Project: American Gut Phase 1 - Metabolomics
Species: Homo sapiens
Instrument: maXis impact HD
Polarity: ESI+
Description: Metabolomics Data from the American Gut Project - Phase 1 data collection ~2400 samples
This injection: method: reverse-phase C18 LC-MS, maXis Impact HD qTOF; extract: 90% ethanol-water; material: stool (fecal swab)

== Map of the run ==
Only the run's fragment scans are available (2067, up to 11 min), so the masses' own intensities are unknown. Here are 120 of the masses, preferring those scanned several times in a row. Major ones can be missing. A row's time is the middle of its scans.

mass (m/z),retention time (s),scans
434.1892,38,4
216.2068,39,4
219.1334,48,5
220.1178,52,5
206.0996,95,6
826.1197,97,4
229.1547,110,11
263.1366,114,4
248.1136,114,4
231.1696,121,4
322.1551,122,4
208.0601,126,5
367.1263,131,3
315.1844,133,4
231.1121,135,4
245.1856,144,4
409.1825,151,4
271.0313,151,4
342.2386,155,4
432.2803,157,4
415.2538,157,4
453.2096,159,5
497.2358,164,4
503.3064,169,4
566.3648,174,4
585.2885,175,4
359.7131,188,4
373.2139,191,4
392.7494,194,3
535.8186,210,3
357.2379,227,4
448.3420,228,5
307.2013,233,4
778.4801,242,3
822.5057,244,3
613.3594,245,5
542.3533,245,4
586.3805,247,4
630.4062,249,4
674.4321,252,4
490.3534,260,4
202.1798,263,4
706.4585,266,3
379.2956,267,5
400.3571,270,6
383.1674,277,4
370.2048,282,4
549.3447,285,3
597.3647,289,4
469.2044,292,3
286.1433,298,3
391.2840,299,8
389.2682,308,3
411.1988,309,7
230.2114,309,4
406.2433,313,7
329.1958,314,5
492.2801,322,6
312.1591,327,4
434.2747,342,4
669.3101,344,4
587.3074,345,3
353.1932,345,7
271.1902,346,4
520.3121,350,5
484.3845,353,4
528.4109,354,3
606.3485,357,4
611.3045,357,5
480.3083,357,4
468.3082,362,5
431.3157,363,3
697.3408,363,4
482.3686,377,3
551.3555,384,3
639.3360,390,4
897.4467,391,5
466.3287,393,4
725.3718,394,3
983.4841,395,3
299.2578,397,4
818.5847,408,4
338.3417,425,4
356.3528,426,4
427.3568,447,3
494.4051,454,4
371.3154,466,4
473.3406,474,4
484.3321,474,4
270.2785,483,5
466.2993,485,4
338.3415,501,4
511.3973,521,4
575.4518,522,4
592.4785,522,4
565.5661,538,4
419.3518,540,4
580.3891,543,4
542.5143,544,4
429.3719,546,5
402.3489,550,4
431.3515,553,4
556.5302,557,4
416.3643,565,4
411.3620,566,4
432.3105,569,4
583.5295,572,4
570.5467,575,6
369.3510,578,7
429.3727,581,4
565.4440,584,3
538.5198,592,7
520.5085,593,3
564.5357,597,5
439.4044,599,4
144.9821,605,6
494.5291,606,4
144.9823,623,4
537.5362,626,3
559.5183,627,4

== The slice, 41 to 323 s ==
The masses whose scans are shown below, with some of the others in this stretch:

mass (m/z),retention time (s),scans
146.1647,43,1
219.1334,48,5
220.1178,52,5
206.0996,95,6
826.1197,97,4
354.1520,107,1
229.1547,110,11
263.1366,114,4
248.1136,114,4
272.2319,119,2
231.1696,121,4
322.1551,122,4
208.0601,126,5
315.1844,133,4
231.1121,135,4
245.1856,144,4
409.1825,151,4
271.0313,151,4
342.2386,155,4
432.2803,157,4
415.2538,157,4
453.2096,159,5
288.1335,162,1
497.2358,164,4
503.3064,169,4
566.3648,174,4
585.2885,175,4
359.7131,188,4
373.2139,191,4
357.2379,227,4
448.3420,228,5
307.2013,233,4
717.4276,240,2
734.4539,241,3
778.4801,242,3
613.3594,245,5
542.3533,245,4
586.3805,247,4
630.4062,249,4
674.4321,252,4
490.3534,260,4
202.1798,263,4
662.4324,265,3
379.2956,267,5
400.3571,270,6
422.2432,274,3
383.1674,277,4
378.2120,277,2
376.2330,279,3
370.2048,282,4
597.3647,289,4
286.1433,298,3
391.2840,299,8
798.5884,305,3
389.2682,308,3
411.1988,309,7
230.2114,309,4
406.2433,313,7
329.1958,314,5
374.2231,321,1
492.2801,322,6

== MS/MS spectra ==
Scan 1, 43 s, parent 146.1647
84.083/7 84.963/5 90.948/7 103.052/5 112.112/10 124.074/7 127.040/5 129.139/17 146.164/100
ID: Tentatively spermidine, NCCCCNCCCN (C7H19N3, [M+H]+).

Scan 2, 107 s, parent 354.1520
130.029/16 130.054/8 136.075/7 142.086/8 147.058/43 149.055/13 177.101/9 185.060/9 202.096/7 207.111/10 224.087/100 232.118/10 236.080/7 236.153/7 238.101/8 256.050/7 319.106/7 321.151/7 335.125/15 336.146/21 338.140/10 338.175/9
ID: Fragments with one fitting formula: 142.086 C7H12NO2+.

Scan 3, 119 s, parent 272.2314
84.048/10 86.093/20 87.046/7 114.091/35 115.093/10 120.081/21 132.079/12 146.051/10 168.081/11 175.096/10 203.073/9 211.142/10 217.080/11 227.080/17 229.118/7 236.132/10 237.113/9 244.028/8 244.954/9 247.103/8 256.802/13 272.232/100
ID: Unassigned.

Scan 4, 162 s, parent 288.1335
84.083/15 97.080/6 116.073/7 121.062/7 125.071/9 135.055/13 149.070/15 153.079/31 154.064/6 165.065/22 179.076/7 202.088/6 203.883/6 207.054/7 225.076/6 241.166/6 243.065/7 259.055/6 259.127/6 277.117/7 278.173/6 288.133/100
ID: Fragments with one fitting formula: 125.071 C6H9N2O+. Candidate ion formulas, none certain: C15H18N3O3+, score 0.39.

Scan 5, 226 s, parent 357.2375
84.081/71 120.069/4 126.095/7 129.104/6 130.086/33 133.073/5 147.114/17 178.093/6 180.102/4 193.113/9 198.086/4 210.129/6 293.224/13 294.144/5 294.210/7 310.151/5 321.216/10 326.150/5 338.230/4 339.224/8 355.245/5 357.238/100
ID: C18H33N2O5+; most likely C18H32N2O5 as [M+H]+. No structure assigned. Likely class: Carboxylic acids and derivatives.
Peak formulas, by exact mass: 84.081: C5H10N+; 130.086: C6H12NO2+; 180.102: C10H14NO2+; 210.129: C15H16N+; 321.216: C18H29N2O3+ loss of 2 H2O; 357.238: C18H33N2O5+ precursor

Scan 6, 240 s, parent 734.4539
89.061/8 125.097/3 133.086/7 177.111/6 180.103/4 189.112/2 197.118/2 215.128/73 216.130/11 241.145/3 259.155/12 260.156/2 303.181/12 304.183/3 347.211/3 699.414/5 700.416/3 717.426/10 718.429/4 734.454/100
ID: C33H68NO16+; most likely C33H64O16 as [M+NH4]+. No structure assigned.
Peak formulas, by exact mass: 133.086: C6H13O3+; 177.111: C8H17O4+; 215.128: C11H19O4+; 259.155: C13H23O5+; 303.181: C15H27O6+; 699.414: C33H63O15+ loss of H2O + NH3; 717.426: C33H65O16+ loss of NH3; 734.454: C33H68NO16+ precursor
Candidates for C33H64O16 [M+NH4]+, with the chance of each: O=C(O)CCCCCCCC(=O)OCCOCCOCCOCCOCCOCCOCCOCCOCCOCCOCCOCCO (in silico) 0.19; something else 0.81

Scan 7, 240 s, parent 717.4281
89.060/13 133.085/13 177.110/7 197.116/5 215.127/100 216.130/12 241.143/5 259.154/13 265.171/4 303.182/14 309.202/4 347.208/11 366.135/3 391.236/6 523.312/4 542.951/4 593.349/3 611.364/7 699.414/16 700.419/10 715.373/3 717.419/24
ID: Appears at about the same time as scan 6, and the two masses fit one molecule, C33H64O16, as [M+NH4]+ there and [M+H]+ here. The ion is then C33H65O16+.
Peak formulas, by exact mass: 89.060: C4H9O2+; 197.116: C11H17O3+; 215.127: C11H19O4+; 241.143: C13H21O4+; 259.154: C13H23O5+; 523.312: C25H47O11+; 611.364: C29H55O13+; 699.414: C33H63O15+ loss of H2O; 717.419: C33H65O16+ precursor
Candidates for C33H64O16 [M+H]+, with the chance of each: O=C(O)CCCCCCCC(=O)OCCOCCOCCOCCOCCOCCOCCOCCOCCOCCOCCOCCO (in silico) 0.21; something else 0.79

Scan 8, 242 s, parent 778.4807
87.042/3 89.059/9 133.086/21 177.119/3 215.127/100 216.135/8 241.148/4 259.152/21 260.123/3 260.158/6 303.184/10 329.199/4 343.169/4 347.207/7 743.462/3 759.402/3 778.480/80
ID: C35H72NO17+; most likely C35H68O17 as [M+NH4]+. No structure assigned.
Peak formulas, by exact mass: 89.059: C4H9O2+; 133.086: C6H13O3+; 215.127: C11H19O4+; 259.152: C13H23O5+; 343.169: C24H23O2+; 347.207: C17H31O7+; 778.480: C35H72NO17+ precursor
Candidates for C35H68O17 [M+NH4]+, with the chance of each: O=C(O)CCCCCCCC(=O)OCCOCCOCCOCCOCCOCCOCCOCCOCCOCCOCCOCCOCCO (in silico) 0.22; something else 0.78

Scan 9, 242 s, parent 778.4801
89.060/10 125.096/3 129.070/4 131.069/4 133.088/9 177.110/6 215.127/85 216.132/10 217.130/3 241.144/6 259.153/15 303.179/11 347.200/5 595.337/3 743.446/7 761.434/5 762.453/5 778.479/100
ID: C35H72NO17+; most likely C35H68O17 as [M+NH4]+. No structure assigned.
Peak formulas, by exact mass: 89.060: C4H9O2+; 129.070: C10H9+; 215.127: C11H19O4+; 241.144: C13H21O4+; 259.153: C13H23O5+; 303.179: C15H27O6+; 347.200: C24H27O2+; 778.479: C35H72NO17+ precursor
Candidates for C35H68O17 [M+NH4]+, with the chance of each: O=C(O)CCCCCCCC(=O)OCCOCCOCCOCCOCCOCCOCCOCCOCCOCCOCCOCCOCCO (in silico) 0.22; something else 0.78

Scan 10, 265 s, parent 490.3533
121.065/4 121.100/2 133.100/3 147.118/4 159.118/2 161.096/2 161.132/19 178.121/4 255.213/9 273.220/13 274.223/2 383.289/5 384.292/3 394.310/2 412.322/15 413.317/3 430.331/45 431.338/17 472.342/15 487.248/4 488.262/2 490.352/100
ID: C29H48NO5+; most likely C29H47NO5 as [M+H]+. No structure assigned. Likely class: Steroids and steroid derivatives.
Peak formulas, by exact mass: 121.065: C8H9O+; 161.096: C11H13O+; 161.132: C12H17+; 178.121: C11H16NO+; 273.220: C19H29O+; 394.310: C27H40NO+; 412.322: C27H42NO2+ loss of C2H6O3; 430.331: C27H44NO3+ loss of C2H4O2; 472.342: C29H46NO4+ loss of H2O; 490.352: C29H48NO5+ precursor
Candidates for C29H47NO5 [M+H]+, with the chance of each: CC(=O)OC1CC(CO)CNC12OC1CC3C4CCC5CC(O)CCC5(C)C4CCC3(C)C1C2C (in silico) 0.15; CC(=O)OC1CCC2(C)C(CCC3C2CCC2(C)C3CC3OC4(NCC(CO)CC4O)C(C)C32)C1 (in silico) 0.03; something else 0.82

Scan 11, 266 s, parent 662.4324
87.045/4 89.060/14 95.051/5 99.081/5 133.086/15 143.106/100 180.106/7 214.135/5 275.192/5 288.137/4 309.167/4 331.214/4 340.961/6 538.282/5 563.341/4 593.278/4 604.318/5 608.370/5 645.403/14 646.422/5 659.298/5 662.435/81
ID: Composition C30H64NO14+; not identified further.
Peak formulas, by exact mass: 87.045: C4H7O2+; 89.060: C4H9O2+; 99.081: C6H11O+; 133.086: C6H13O3+; 143.106: C8H15O2+; 288.137: C20H18NO+; 563.341: C28H51O11+; 645.403: C30H61O14+ loss of NH3; 662.435: C30H64NO14+ precursor

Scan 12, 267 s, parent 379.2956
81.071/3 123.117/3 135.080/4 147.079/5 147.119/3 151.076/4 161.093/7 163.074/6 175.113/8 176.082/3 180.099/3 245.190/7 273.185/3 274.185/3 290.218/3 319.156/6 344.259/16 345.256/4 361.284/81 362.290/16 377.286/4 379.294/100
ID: C22H39N2O3+; most likely C22H38N2O3 as [M+H]+. No structure assigned.
Peak formulas, by exact mass: 123.117: C9H15+; 135.080: C9H11O+; 147.079: C10H11O+; 151.076: C9H11O2+; 163.074: C10H11O2+; 245.190: C17H25O+; 344.259: C22H34NO2+ loss of H2O + NH3; 361.284: C22H37N2O2+ loss of H2O; 379.294: C22H39N2O3+ precursor

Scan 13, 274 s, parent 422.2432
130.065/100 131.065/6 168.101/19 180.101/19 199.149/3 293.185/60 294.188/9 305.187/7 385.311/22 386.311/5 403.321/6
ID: C25H32N3O3+; most likely C25H31N3O3 as [M+H]+. No structure assigned.
Peak formulas, by exact mass: 130.065: C9H8N+; 168.101: C9H14NO2+; 180.101: C10H14NO2+; 293.185: C16H25N2O3+; 305.187: C17H25N2O3+

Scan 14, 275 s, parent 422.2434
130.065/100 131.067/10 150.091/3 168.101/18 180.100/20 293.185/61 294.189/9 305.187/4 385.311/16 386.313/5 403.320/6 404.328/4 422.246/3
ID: C25H32N3O3+; most likely C25H31N3O3 as [M+H]+. No structure assigned.
Peak formulas, by exact mass: 130.065: C9H8N+; 168.101: C9H14NO2+; 180.100: C10H14NO2+; 293.185: C16H25N2O3+; 422.246: C25H32N3O3+ precursor

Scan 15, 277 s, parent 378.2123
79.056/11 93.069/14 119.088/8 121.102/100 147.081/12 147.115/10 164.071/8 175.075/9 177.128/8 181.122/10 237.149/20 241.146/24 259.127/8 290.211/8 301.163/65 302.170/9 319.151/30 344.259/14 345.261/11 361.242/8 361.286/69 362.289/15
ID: Composition C17H32NO8+; not identified further. Likely class: Carboxylic acids and derivatives.
Peak formulas, by exact mass: 93.069: C7H9+; 121.102: C9H13+; 147.081: C10H11O+; 164.071: C9H10NO2+; 175.075: C11H11O2+; 181.122: C11H17O2+; 237.149: C14H21O3+; 241.146: C16H19NO+•; 301.163: C15H25O6+ loss of C2H7NO2

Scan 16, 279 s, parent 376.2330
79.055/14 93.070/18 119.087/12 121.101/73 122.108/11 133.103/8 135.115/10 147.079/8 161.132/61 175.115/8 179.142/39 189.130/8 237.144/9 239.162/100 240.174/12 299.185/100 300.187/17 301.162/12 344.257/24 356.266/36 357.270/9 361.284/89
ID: C18H34NO7+; most likely C18H30O7 as [M+NH4]+. No structure assigned.
Peak formulas, by exact mass: 79.055: C6H7+; 93.070: C7H9+; 121.101: C9H13+; 161.132: C12H17+; 179.142: C12H19O+; 240.174: C17H22N+; 299.185: C16H27O5+ loss of C2H7NO2

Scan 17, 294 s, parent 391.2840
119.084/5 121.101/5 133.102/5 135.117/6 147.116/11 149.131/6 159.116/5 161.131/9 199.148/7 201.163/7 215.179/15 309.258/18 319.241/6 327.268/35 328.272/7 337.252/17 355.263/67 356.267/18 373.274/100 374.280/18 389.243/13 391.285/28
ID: [M+H]+ of C24H38O4. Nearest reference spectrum 12-Ketolithocholic acid, C12(C)CCC(O)CC1CCC1C2CC(=O)C2(C)C(C(C)CCC(=O)O)CCC12; the fit is partial, so an isomer is as likely.
Peak formulas, by exact mass: 121.101: C9H13+; 135.117: C10H15+; 147.116: C11H15+; 149.131: C11H17+; 159.116: C12H15+; 199.148: C15H19+; 201.163: C15H21+; 215.179: C16H23+; 309.258: C23H33+; 319.241: C24H31+; 327.268: C23H35O+ loss of CH2O2 + H2O; 337.252: C24H33O+ loss of 3 H2O; 355.263: C24H35O2+ loss of 2 H2O; 373.274: C24H37O3+ loss of H2O; 391.285: C24H39O4+ precursor

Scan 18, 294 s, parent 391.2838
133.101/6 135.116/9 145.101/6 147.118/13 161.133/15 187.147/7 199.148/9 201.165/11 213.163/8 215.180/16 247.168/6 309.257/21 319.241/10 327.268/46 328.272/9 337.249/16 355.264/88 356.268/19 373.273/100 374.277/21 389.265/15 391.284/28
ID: C24H38O4, [M+H]+: 12-Ketolithocholic acid or an isomer (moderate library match). OC1CCC2(C)C(CCC3C2CC(=O)C2(C)C(C(C)CCC(=O)O)CCC32)C1.
Peak formulas, by exact mass: 133.101: C10H13+; 135.116: C10H15+; 145.101: C11H13+; 147.118: C11H15+; 161.133: C12H17+; 187.147: C14H19+; 199.148: C15H19+; 201.165: C15H21+; 213.163: C16H21+; 215.180: C16H23+; 247.168: C16H23O2+; 309.257: C23H33+; 319.241: C24H31+; 327.268: C23H35O+ loss of CH2O2 + H2O; 355.264: C24H35O2+ loss of 2 H2O; 373.273: C24H37O3+ loss of H2O; 391.284: C24H39O4+ precursor

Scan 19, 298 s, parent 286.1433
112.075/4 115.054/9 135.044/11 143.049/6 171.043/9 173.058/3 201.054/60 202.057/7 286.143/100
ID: Piperine, C17H19NO3, [M+H]+, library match (level 2). SMILES O=C(C=CC=Cc1ccc2c(c1)OCO2)N1CCCCC1.
Peak formulas, by exact mass: 112.075: C6H10NO+ from *C(=O)N1CCCCC1; 115.054: C9H7+; 135.044: C8H7O2+; 143.049: C10H7O+; 171.043: C11H7O2+; 201.054: C12H9O3+ from *C(=O)C=CC=Cc1ccc2c(c1)OCO2; 286.143: C17H20NO3+ precursor

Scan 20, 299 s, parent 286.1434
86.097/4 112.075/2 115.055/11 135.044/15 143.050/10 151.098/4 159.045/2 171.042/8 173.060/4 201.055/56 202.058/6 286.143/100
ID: [M+H]+ of Piperine (C17H19NO3); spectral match. N1(C(=O)C=CC=Cc2ccc3c(c2)OCO3)CCCCC1.
Peak formulas, by exact mass: 86.097: C5H12N+ from *N1CCCCC1; 112.075: C6H10NO+ from *C(=O)N1CCCCC1; 115.055: C9H7+; 135.044: C8H7O2+; 173.060: C11H9O2+ from *C=CC=Cc1ccc2c(c1)OCO2; 201.055: C12H9O3+ from *C(=O)C=CC=Cc1ccc2c(c1)OCO2; 286.143: C17H20NO3+ precursor

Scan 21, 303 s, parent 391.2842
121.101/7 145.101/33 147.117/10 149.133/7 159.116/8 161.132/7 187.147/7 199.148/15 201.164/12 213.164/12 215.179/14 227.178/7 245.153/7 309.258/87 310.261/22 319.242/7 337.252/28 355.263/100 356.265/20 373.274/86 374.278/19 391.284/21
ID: Neutral formula C24H38O4 ([M+H]+); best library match 12-Ketolithocholic acid, SMILES CC(CCC(=O)O)C1CCC2C3CCC4CC(O)CCC4(C)C3CC(=O)C12C.
Peak formulas, by exact mass: 121.101: C9H13+; 145.101: C11H13+; 147.117: C11H15+; 149.133: C11H17+; 159.116: C12H15+; 161.132: C12H17+; 187.147: C14H19+; 199.148: C15H19+; 201.164: C15H21+; 213.164: C16H21+; 215.179: C16H23+; 227.178: C17H23+; 245.153: C16H21O2+; 309.258: C23H33+; 319.242: C24H31+; 337.252: C24H33O+ loss of 3 H2O; 355.263: C24H35O2+ loss of 2 H2O; 373.274: C24H37O3+ loss of H2O; 391.284: C24H39O4+ precursor

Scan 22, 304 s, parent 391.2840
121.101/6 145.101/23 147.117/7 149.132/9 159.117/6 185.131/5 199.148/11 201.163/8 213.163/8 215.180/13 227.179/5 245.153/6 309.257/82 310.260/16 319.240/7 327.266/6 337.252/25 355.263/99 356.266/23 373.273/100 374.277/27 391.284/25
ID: [M+H]+, C24H38O4, CC(CCC(=O)O)C1CCC2C3CCC4CC(O)CCC4(C)C3CC(=O)C12C, 12-Ketolithocholic acid [level 2].
Peak formulas, by exact mass: 121.101: C9H13+; 145.101: C11H13+; 147.117: C11H15+; 149.132: C11H17+; 159.117: C12H15+; 199.148: C15H19+; 201.163: C15H21+; 213.163: C16H21+; 215.180: C16H23+; 227.179: C17H23+; 245.153: C16H21O2+; 309.257: C23H33+; 319.240: C24H31+; 327.266: C23H35O+ loss of CH2O2 + H2O; 337.252: C24H33O+ loss of 3 H2O; 355.263: C24H35O2+ loss of 2 H2O; 373.273: C24H37O3+ loss of H2O; 391.284: C24H39O4+ precursor

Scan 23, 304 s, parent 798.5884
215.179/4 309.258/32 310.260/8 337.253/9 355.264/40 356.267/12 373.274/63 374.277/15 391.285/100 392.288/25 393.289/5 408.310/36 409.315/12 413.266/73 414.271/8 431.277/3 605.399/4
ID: Composition C48H80NO8+; not identified further. Another ion of the same compound would help confirm this.
Peak formulas, by exact mass: 309.258: C23H33+; 337.253: C24H33O+; 355.264: C24H35O2+; 373.274: C24H37O3+; 391.285: C24H39O4+; 408.310: C24H42NO4+; 413.266: C26H37O4+

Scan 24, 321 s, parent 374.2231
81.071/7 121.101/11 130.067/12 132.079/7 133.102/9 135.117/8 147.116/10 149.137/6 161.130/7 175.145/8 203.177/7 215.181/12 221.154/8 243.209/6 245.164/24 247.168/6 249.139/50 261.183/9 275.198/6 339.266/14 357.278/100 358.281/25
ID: Fragments with one fitting formula: 147.116 C11H15+, 135.117 C10H15+, 121.101 C9H13+, 81.071 C6H9+.

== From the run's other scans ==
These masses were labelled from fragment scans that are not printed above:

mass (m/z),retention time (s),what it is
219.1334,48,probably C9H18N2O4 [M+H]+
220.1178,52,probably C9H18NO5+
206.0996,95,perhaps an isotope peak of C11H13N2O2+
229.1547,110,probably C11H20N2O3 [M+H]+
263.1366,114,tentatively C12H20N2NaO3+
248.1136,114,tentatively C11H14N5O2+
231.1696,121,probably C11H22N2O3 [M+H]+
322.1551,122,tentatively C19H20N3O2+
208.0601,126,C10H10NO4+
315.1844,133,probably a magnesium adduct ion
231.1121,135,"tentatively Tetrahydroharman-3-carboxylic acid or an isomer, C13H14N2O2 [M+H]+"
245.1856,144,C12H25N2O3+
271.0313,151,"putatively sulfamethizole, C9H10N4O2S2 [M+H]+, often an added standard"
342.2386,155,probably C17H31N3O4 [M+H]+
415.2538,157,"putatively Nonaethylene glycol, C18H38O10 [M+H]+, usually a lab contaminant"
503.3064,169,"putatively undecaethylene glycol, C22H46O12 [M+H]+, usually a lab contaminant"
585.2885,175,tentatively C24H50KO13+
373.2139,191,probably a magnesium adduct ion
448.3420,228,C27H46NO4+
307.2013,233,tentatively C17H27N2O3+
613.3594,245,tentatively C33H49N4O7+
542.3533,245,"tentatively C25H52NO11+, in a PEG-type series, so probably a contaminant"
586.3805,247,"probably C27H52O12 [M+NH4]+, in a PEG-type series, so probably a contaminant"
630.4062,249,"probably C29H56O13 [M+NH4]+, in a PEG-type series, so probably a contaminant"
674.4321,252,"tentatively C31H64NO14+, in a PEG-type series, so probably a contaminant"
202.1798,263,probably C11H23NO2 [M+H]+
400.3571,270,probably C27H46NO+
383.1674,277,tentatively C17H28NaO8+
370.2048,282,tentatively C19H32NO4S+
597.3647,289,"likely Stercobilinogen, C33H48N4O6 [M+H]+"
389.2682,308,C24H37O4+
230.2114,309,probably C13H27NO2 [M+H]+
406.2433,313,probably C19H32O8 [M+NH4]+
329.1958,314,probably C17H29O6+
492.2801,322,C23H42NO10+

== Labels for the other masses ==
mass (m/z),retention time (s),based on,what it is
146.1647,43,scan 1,"tentatively spermidine, C7H19N3 [M+H]+"
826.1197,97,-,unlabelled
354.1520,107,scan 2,unlabelled
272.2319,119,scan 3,unlabelled
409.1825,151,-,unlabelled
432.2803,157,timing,"probably [M+NH4]+ of the molecule that gives 415.2538 (putatively Nonaethylene glycol), usually a lab contaminant"
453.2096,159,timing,"probably [M+K]+ of the molecule that gives 415.2538 (putatively Nonaethylene glycol), usually a lab contaminant"
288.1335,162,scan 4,unlabelled
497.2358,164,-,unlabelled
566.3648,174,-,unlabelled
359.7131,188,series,"probably an ethoxylated polymer, one of a series with steps of C2H4O"
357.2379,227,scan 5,probably C18H32N2O5 [M+H]+
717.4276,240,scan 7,"probably C33H64O16 [M+H]+, in a PEG-type series, so probably a contaminant"
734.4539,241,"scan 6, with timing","probably [M+NH4]+ of the molecule that gives 717.4276 (C33H64O16), in a PEG-type series, so probably a contaminant"
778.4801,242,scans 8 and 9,"probably C35H68O17 [M+NH4]+, in a PEG-type series, so probably a contaminant"
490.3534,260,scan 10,probably C29H47NO5 [M+H]+
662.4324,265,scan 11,C30H64NO14+
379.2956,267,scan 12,probably C22H38N2O3 [M+H]+
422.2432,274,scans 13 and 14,probably C25H31N3O3 [M+H]+
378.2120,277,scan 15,C17H32NO8+
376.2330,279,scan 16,probably C18H30O7 [M+NH4]+
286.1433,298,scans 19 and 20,"putatively Piperine, C17H19NO3 [M+H]+"
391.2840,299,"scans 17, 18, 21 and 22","putatively 12-Ketolithocholic acid, C24H38O4 [M+H]+"
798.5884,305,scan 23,probably C48H80NO8+
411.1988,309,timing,probably [M+Na]+ of the molecule that gives 406.2433 (C19H32O8)
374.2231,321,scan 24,unlabelled

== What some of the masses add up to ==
- At 157 s, 3 masses probably come from one molecule, putatively Nonaethylene glycol (C18H38O10), usually a lab contaminant: 415.2538 [M+H]+, 432.2803 [M+NH4]+ and 453.2096 [M+K]+.
- At 240 s, 2 masses probably come from one molecule, C33H64O16, in a PEG-type series, so probably a contaminant: 717.4276 [M+H]+ and 734.4539 [M+NH4]+.
- At 313 s, 2 masses probably come from one molecule, C19H32O8: 406.2433 [M+NH4]+ and 411.1988 [M+Na]+.